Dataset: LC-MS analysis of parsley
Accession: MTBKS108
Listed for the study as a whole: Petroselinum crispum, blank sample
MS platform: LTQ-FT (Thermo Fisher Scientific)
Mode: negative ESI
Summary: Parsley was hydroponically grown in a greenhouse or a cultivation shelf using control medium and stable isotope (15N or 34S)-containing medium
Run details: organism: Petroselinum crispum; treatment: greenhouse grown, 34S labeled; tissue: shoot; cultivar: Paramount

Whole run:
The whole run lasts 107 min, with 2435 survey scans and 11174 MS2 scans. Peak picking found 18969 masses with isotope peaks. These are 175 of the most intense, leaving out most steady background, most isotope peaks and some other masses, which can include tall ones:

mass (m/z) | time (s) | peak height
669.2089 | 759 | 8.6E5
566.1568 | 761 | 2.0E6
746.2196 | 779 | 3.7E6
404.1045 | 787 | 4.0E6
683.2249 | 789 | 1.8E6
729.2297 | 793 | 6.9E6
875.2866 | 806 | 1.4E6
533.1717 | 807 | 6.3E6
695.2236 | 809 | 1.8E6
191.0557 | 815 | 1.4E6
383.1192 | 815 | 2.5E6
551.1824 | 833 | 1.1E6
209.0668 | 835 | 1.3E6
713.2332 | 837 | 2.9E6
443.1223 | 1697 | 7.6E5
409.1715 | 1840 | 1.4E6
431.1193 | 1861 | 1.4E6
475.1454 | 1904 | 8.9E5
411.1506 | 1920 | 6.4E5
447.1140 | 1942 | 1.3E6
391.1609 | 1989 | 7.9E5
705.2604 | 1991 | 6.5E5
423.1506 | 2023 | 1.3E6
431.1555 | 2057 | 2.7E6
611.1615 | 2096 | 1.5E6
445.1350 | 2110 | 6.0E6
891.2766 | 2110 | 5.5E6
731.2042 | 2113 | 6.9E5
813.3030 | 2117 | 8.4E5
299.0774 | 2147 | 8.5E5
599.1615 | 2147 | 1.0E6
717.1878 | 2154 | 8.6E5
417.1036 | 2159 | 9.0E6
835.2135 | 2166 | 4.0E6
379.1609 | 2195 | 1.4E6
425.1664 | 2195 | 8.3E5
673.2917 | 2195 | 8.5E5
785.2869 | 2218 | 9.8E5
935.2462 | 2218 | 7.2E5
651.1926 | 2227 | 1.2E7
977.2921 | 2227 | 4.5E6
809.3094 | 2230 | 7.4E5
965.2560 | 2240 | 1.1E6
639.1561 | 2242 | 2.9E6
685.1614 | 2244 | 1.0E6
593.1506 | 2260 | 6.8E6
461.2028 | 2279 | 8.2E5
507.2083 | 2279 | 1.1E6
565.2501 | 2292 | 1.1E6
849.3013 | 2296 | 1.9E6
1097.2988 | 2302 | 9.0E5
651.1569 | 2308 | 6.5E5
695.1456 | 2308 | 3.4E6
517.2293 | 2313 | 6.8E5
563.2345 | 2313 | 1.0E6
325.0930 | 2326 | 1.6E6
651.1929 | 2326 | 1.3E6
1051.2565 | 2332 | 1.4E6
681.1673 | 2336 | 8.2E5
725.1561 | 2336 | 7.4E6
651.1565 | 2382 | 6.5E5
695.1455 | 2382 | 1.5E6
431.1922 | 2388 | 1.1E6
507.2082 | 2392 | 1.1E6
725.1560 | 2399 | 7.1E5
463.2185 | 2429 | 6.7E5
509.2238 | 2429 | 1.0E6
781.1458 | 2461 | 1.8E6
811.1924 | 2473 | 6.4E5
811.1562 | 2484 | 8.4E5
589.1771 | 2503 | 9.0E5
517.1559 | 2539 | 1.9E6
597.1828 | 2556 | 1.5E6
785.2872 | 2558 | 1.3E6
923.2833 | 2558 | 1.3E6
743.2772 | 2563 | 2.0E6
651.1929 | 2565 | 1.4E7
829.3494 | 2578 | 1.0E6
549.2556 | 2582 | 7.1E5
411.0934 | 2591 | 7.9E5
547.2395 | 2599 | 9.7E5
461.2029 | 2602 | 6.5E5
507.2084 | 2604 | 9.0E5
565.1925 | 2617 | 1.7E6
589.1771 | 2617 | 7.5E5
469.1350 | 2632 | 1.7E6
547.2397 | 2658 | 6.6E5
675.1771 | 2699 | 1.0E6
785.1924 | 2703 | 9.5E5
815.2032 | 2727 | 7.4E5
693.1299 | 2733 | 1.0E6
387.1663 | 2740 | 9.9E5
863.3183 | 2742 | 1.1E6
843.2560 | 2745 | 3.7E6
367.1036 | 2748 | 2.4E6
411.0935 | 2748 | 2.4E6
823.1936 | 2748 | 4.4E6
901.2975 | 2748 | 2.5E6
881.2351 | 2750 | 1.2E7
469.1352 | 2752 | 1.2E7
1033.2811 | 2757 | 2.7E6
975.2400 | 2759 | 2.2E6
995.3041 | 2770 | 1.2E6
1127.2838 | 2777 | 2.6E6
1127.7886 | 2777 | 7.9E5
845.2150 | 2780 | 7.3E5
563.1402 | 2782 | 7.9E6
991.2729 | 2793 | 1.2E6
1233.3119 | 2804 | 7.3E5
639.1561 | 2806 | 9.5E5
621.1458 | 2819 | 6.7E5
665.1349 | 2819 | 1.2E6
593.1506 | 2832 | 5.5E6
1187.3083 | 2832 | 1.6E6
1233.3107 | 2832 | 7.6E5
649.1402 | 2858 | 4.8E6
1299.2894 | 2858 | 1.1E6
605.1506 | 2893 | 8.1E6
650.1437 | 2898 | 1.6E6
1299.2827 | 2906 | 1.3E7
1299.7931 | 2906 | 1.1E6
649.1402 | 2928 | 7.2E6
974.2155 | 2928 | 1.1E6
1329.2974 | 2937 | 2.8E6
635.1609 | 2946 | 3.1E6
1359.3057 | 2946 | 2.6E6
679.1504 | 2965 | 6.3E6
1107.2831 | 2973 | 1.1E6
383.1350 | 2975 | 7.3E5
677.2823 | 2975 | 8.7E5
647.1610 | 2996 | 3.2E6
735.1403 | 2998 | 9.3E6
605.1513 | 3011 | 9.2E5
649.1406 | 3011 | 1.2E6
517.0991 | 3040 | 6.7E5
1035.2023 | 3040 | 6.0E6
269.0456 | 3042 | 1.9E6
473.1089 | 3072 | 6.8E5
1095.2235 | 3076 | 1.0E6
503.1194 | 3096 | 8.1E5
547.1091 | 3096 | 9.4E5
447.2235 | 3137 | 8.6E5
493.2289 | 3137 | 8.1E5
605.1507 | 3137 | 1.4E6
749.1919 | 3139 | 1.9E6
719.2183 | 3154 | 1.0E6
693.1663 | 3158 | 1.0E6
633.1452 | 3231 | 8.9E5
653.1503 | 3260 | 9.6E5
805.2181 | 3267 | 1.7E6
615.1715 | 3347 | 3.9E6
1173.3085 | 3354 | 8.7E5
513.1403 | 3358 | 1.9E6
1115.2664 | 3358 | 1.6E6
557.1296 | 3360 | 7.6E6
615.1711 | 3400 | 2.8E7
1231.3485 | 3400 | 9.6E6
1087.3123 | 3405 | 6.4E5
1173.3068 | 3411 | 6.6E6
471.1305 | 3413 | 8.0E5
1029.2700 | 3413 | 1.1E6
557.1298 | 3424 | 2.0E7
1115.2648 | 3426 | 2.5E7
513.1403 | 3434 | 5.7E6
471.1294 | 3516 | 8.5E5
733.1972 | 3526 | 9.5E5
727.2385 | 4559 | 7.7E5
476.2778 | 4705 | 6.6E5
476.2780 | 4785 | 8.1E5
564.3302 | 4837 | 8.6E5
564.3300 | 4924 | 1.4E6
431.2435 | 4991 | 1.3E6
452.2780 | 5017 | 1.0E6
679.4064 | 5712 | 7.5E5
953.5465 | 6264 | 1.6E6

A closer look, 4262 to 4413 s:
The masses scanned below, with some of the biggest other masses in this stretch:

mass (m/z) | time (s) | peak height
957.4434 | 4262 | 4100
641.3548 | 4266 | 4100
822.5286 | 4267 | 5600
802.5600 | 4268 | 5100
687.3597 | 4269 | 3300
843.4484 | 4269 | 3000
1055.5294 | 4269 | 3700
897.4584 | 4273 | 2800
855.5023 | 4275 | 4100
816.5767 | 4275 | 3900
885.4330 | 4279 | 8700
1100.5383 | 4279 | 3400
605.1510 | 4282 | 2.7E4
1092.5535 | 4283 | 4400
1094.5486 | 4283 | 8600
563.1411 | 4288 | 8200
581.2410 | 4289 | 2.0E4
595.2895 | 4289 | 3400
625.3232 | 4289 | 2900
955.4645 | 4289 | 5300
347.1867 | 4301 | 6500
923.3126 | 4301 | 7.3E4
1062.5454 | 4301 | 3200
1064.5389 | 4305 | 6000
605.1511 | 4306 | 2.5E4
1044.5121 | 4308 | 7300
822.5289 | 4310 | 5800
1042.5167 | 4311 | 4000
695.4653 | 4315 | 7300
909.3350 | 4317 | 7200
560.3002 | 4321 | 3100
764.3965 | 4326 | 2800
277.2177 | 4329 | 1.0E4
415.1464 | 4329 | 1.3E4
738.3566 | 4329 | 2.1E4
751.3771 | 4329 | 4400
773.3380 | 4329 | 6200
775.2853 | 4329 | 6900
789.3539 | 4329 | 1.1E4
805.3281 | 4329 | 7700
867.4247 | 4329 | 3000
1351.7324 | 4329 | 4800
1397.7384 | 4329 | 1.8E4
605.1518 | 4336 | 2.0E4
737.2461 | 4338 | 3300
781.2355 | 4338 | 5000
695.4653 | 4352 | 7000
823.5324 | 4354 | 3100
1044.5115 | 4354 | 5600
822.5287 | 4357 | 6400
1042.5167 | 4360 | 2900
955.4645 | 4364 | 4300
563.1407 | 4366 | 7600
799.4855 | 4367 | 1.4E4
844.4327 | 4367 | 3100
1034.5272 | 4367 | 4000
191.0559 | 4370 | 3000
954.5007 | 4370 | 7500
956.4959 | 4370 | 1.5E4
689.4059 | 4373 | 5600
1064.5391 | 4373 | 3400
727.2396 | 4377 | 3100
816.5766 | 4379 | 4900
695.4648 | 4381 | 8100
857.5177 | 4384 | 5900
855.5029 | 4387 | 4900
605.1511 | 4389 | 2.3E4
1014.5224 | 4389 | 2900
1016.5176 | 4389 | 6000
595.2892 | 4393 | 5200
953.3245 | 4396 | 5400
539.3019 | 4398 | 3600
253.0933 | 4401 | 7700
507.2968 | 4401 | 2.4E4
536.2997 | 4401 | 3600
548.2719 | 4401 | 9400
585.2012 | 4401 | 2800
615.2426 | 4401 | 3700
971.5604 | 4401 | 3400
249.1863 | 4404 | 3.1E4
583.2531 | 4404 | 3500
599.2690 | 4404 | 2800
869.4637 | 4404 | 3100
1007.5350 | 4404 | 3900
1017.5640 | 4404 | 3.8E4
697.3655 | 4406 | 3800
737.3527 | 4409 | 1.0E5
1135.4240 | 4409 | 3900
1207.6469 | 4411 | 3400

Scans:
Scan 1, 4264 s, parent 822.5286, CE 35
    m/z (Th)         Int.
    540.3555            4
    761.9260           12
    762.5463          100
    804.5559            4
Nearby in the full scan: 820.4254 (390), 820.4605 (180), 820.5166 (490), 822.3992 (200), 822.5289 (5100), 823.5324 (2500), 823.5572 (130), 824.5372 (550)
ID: Best ion formula, uncertain: C45H77NO10P-.

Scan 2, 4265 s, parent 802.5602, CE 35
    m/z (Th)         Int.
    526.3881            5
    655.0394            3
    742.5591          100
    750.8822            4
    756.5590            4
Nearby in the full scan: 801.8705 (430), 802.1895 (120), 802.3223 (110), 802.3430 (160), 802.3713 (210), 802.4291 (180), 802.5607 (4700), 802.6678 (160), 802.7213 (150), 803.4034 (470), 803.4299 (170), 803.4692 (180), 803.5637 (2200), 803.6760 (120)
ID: Composition C43H81NO10P-; not identified further.

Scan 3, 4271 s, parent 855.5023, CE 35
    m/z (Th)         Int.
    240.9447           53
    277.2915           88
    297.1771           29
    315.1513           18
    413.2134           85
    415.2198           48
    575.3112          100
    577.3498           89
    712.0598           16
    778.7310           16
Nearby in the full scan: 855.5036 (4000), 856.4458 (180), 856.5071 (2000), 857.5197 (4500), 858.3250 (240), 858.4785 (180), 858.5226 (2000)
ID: Best ion formula, uncertain: C45H76O13P-.

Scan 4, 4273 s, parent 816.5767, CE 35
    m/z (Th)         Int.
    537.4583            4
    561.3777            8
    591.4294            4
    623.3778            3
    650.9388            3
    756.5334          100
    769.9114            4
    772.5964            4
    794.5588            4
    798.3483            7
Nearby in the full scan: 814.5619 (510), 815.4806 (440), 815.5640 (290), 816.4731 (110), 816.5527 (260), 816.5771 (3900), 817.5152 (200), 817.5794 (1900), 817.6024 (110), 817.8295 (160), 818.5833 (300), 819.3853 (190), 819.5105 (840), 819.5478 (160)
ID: Best ion formula, uncertain: C44H83NO10P-. Likely class: Glycerophospholipids.
Assigned peaks:
- m/z 561.3777 C26H58O10P-
- m/z 591.4294 C35H59O7-
- m/z 756.5334 C42H77O9P-•

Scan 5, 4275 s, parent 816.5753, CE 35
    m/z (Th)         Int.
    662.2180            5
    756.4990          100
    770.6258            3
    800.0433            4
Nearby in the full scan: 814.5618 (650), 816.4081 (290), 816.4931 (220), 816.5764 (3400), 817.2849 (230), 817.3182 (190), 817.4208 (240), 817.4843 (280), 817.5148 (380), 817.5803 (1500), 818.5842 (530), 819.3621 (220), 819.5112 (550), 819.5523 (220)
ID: Best ion formula, uncertain: C44H83NO10P-. This scan alone may not settle the call.

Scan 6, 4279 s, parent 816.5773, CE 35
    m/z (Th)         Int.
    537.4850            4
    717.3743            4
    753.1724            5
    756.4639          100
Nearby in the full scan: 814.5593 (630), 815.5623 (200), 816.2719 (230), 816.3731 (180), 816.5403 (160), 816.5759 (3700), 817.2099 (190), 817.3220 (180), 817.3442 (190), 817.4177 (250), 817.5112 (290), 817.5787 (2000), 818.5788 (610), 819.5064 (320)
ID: Best ion formula, uncertain: C44H83NO10P-. Much of the strong signal is not assigned to this ion.

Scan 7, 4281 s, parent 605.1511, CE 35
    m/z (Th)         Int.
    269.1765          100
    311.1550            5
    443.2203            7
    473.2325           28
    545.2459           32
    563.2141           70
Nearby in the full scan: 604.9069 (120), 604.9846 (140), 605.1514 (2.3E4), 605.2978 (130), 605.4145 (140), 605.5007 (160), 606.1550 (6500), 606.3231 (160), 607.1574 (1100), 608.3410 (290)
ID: Best ion formula, uncertain: C28H29O15-. Much of the strong signal is not assigned to this ion.

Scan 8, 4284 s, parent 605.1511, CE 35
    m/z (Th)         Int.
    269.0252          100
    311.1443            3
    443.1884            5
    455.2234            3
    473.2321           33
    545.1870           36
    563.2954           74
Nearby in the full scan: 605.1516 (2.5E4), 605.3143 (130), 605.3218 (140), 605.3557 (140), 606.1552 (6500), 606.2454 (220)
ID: Best ion formula, uncertain: C28H29O15-. This scan alone may not settle the call. Much of the strong signal is not assigned to this ion.

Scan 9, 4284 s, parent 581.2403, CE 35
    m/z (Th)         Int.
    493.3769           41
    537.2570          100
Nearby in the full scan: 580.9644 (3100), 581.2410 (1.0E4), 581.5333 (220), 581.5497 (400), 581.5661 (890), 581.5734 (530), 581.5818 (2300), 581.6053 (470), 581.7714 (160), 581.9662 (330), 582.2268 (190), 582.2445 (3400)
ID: Best ion formula, uncertain: C33H33N4O6-. This scan alone may not settle the call.

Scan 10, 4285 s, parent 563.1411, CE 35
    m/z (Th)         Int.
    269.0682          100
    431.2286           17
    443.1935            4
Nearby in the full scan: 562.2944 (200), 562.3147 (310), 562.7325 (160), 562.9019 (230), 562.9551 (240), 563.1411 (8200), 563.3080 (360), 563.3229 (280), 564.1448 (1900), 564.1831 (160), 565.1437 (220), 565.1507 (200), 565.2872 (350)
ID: Composition C26H27O14-; not identified further. This scan alone may not settle the call.

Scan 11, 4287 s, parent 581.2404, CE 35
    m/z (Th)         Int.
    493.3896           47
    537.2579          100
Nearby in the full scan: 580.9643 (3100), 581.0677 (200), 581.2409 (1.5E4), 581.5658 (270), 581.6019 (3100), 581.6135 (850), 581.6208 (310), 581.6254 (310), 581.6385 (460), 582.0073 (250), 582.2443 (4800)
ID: Best ion formula, uncertain: C33H33N4O6-. This scan alone may not settle the call.

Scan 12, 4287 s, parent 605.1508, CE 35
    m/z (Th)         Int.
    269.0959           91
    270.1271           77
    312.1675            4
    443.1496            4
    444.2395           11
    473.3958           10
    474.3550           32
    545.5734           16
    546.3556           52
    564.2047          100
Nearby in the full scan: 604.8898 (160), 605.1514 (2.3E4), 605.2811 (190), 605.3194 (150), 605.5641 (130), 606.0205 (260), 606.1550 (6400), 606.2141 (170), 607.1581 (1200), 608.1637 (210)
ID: Best ion formula, uncertain: C28H29O15-. Much of the strong signal is not assigned to this ion.

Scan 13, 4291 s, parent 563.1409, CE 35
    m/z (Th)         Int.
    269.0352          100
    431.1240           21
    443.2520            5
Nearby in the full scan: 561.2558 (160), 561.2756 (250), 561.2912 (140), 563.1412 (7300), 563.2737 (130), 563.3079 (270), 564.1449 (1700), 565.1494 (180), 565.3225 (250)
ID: Best ion formula, uncertain: C26H27O14-. This scan alone may not settle the call. Much of the strong signal is not assigned to this ion.

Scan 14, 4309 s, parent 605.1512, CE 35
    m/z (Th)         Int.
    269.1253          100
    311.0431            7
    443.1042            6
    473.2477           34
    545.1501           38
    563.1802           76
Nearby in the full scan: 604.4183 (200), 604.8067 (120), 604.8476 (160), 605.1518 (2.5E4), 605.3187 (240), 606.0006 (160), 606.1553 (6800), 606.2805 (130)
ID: Composition C28H29O15-; not identified further. This scan alone may not settle the call.

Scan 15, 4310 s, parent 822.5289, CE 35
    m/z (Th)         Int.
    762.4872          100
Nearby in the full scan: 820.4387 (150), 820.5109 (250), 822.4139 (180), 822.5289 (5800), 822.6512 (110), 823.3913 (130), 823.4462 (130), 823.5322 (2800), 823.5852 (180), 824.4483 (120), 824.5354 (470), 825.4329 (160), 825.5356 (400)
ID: A weak lead: PC 36:6, C44H76NO8P, [M+HCOO]-.
Assigned peaks:
- m/z 762.4872 C43H71O9P-•

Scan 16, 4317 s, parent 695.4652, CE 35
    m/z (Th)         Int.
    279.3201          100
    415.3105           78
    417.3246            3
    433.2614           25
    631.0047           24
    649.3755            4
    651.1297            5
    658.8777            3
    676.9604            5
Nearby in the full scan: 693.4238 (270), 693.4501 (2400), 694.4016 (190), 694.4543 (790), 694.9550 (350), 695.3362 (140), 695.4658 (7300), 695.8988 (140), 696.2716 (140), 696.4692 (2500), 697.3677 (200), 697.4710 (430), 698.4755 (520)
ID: Best ion formula, uncertain: C39H68O8P-. This scan alone may not settle the call. Much of the strong signal is not assigned to this ion.

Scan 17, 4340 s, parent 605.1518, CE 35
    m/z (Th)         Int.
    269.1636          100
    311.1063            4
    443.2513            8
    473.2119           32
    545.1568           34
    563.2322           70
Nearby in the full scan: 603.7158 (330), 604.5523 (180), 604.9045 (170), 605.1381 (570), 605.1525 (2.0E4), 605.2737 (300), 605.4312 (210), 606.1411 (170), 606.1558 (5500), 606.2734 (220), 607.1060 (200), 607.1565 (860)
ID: Composition C28H29O15-; not identified further. This scan alone may not settle the call. Much of the strong signal is not assigned to this ion.

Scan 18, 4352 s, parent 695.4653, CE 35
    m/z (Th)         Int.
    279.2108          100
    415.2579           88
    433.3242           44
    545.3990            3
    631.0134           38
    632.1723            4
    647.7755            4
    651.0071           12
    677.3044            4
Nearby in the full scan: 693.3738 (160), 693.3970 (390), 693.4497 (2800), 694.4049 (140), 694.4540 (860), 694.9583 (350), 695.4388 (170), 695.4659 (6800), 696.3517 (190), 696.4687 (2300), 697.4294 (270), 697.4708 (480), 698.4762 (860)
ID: Tentative formulas, best first: C41H63N2O7- 0.10.

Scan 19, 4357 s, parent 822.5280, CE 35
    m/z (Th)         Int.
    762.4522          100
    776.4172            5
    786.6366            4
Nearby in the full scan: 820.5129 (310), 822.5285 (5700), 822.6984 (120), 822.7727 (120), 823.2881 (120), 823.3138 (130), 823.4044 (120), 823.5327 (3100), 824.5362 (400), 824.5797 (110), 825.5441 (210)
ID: Best ion formula, uncertain: C45H77NO10P-.

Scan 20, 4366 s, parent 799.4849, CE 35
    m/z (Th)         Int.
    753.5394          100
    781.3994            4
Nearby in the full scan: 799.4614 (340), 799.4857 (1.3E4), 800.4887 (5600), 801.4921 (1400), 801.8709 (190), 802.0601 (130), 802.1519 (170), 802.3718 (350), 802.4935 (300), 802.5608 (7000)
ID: Best ion formula, uncertain: C42H71O14-. Much of the strong signal is not assigned to this ion.

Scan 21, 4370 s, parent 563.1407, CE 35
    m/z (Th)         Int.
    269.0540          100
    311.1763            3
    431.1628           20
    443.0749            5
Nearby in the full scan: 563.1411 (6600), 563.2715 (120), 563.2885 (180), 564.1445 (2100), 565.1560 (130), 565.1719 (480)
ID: Best ion formula, uncertain: C26H27O14-. This scan alone may not settle the call.

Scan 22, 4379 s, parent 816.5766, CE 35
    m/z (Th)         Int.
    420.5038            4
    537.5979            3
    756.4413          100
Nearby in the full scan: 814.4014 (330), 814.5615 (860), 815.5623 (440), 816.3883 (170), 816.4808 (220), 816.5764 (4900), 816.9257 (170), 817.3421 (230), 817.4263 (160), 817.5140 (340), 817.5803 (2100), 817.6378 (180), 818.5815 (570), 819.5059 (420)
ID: Best ion formula, uncertain: C44H83NO10P-. Much of the strong signal is not assigned to this ion.

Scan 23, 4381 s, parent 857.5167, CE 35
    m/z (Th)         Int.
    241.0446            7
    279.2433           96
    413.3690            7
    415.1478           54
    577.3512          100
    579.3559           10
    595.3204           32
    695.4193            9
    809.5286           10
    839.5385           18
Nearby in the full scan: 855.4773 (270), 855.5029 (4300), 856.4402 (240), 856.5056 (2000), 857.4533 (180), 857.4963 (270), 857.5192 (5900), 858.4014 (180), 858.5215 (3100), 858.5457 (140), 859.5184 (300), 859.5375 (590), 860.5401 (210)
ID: Best ion formula, uncertain: C45H78O13P-. This scan alone may not settle the call.
Assigned peaks:
- m/z 577.3512 C29H54O9P-

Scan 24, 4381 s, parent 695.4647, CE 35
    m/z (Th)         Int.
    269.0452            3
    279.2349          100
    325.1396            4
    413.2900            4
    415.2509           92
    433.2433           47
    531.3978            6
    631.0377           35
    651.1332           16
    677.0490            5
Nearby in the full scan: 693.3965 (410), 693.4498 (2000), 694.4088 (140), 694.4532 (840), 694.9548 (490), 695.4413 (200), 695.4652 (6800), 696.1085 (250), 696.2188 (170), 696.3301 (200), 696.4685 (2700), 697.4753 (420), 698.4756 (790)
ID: Best ion formula, uncertain: C39H68O8P-.

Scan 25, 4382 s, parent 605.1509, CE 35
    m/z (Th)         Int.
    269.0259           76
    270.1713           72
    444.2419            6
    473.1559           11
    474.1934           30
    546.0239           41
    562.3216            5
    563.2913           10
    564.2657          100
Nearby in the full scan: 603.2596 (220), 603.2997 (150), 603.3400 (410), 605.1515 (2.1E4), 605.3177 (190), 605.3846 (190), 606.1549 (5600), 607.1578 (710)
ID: Composition C28H29O15-; not identified further. This scan alone may not settle the call. Much of the strong signal is not assigned to this ion.

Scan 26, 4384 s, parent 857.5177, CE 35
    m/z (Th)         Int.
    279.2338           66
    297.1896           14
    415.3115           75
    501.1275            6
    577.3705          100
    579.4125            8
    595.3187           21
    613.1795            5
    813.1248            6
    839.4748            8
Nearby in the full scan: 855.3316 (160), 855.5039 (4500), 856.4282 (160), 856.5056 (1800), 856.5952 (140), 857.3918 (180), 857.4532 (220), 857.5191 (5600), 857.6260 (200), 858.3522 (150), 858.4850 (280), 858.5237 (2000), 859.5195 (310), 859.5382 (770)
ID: Best ion formula, uncertain: C45H78O13P-.
Assigned peaks:
- m/z 279.2338 C18H31O2-
- m/z 577.3705 C26H58O11P-
- m/z 579.4125 C30H59O10-

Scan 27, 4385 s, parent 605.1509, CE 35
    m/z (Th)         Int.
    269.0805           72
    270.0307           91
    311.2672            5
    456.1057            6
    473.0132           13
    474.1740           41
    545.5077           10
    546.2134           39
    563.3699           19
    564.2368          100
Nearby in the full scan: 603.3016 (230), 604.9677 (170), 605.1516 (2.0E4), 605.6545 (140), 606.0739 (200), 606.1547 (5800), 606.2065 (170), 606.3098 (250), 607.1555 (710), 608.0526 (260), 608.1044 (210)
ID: Composition C28H29O15-; not identified further. This scan alone may not settle the call. Much of the strong signal is not assigned to this ion.

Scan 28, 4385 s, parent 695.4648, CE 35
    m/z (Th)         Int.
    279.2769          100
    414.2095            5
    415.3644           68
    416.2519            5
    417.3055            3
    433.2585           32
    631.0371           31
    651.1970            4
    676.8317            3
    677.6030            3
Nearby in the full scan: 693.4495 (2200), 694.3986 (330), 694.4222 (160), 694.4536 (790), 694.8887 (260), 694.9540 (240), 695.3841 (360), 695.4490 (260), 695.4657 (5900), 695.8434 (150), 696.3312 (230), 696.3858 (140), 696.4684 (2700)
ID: Best ion formula, uncertain: C39H68O8P-. Much of the strong signal is not assigned to this ion.

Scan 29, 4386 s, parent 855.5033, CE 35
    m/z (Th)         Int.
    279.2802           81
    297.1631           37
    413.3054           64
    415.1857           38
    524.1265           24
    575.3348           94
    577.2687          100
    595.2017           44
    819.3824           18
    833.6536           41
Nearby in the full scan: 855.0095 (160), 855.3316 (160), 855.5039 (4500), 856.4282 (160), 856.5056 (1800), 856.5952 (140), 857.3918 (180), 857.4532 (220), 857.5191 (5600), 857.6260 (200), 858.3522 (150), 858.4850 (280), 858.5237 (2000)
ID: Best ion formula, uncertain: C45H76O13P-. This scan alone may not settle the call.

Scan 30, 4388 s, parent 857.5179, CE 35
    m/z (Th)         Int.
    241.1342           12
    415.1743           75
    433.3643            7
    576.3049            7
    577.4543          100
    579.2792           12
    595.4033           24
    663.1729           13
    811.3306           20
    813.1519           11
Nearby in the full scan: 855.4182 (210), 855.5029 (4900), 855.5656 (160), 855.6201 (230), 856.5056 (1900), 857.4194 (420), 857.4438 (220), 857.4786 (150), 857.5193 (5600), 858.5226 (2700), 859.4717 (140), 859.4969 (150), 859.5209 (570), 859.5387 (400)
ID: Best ion formula, uncertain: C45H78O13P-. This scan alone may not settle the call.

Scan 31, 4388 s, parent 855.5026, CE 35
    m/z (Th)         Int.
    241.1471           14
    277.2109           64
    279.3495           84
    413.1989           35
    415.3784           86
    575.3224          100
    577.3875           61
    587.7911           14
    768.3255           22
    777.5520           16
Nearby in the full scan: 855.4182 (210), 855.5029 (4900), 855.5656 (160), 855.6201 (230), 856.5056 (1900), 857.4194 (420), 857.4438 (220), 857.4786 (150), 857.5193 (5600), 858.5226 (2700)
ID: Probably PI 36:5, C45H77O13P, as [M-H]-.

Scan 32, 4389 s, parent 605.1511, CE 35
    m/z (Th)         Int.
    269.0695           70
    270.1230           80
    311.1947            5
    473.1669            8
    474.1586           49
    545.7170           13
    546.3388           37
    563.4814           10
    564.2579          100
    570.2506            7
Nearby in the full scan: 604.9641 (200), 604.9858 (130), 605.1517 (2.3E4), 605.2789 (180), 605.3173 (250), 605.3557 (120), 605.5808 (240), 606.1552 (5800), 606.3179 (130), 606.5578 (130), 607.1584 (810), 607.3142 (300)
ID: Composition C28H29O15-; not identified further. This scan alone may not settle the call. Much of the strong signal is not assigned to this ion.

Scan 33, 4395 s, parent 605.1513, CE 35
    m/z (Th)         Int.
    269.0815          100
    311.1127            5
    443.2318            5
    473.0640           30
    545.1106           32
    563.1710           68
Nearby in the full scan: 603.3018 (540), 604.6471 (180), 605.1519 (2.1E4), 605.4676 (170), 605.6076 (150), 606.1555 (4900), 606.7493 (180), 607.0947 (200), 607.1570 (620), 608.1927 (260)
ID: Composition C28H29O15-; not identified further. This scan alone may not settle the call. Much of the strong signal is not assigned to this ion.

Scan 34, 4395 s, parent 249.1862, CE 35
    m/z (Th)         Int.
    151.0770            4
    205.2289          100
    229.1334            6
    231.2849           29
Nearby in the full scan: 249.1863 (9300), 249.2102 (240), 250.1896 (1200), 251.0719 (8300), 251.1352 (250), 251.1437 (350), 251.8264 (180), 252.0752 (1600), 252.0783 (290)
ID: Best ion formula, uncertain: C16H25O2-. Much of the strong signal is not assigned to this ion.

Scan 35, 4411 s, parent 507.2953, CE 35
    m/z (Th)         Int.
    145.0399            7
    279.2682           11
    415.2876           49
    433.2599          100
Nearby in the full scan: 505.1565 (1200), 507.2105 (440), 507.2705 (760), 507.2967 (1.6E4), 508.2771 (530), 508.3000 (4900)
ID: Best ion formula, uncertain: C28H43O8-.
Assigned peaks:
- m/z 279.2682 C19H35O-
- m/z 433.2599 C25H37O6- loss of C3H6O2

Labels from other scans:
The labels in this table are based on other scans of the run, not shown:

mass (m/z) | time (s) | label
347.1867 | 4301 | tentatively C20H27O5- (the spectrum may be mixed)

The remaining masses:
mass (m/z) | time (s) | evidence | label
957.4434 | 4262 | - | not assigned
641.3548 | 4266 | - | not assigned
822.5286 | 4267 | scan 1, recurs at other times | tentatively C45H77NO10P- (perhaps background, or a peak's tail)
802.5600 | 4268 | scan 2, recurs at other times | probably C43H81NO10P- (perhaps background, or a peak's tail)
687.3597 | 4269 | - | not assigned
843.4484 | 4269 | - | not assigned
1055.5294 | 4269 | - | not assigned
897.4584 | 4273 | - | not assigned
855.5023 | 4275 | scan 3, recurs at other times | tentatively C45H76O13P- (perhaps background, or a peak's tail)
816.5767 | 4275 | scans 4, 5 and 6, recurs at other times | tentatively C44H83NO10P- (perhaps background, or a peak's tail)
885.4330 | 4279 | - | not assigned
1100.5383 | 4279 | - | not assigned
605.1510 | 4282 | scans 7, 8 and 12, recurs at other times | tentatively C28H29O15- (the spectrum may be mixed) (perhaps background, or a peak's tail)
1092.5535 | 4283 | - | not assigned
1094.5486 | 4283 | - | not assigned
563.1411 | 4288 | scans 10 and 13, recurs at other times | probably C26H27O14- (perhaps background, or a peak's tail)
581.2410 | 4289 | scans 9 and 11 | tentatively C33H33N4O6-
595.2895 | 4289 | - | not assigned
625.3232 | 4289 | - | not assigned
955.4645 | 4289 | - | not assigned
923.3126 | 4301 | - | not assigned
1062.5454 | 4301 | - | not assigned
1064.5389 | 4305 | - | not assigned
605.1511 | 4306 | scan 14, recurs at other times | probably C28H29O15- (perhaps background, or a peak's tail)
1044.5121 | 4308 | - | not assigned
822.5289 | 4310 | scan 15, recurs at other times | tentatively PC 36:6, C44H76NO8P [M+HCOO]- (perhaps background, or a peak's tail)
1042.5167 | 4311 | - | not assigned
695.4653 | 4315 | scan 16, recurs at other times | tentatively C39H68O8P- (the spectrum may be mixed) (perhaps background, or a peak's tail)
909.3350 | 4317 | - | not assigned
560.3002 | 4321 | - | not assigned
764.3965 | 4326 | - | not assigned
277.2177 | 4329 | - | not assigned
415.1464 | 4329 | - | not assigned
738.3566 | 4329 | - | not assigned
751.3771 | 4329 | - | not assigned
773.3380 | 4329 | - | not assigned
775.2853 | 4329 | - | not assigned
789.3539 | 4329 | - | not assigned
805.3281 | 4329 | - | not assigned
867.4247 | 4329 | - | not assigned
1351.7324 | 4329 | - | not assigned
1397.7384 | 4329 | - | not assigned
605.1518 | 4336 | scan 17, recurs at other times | probably C28H29O15- (the spectrum may be mixed) (perhaps background, or a peak's tail)
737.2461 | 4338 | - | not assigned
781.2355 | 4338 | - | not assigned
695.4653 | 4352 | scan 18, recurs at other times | not assigned (perhaps background, or a peak's tail)
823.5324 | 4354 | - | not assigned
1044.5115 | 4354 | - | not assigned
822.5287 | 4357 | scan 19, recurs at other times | tentatively C45H77NO10P- (perhaps background, or a peak's tail)
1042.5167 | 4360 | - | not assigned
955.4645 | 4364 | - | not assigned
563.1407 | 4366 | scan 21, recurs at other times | tentatively C26H27O14- (perhaps background, or a peak's tail)
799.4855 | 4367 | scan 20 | tentatively C42H71O14- (the spectrum may be mixed)
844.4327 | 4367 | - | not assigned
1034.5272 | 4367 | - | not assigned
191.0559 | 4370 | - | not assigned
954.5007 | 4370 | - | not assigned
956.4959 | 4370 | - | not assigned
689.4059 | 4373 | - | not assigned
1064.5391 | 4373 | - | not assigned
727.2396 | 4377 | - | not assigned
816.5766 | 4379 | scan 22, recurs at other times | tentatively C44H83NO10P- (the spectrum may be mixed) (perhaps background, or a peak's tail)
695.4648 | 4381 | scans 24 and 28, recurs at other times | tentatively C39H68O8P- (perhaps background, or a peak's tail)
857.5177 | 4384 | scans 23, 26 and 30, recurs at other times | tentatively C45H78O13P- (perhaps background, or a peak's tail)
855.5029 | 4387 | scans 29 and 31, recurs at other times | likely PI 36:5, C45H77O13P [M-H]- (perhaps background, or a peak's tail)
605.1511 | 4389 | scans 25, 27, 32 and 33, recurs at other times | probably C28H29O15- (the spectrum may be mixed) (perhaps background, or a peak's tail)
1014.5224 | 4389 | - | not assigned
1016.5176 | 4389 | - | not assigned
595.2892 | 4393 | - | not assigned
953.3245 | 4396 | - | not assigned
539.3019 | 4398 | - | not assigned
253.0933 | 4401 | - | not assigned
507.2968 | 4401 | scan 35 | tentatively C28H43O8-
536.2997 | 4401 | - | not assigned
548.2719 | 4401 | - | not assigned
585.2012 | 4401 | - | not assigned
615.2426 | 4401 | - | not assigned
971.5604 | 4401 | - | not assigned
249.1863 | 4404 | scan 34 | tentatively C16H25O2- (the spectrum may be mixed)
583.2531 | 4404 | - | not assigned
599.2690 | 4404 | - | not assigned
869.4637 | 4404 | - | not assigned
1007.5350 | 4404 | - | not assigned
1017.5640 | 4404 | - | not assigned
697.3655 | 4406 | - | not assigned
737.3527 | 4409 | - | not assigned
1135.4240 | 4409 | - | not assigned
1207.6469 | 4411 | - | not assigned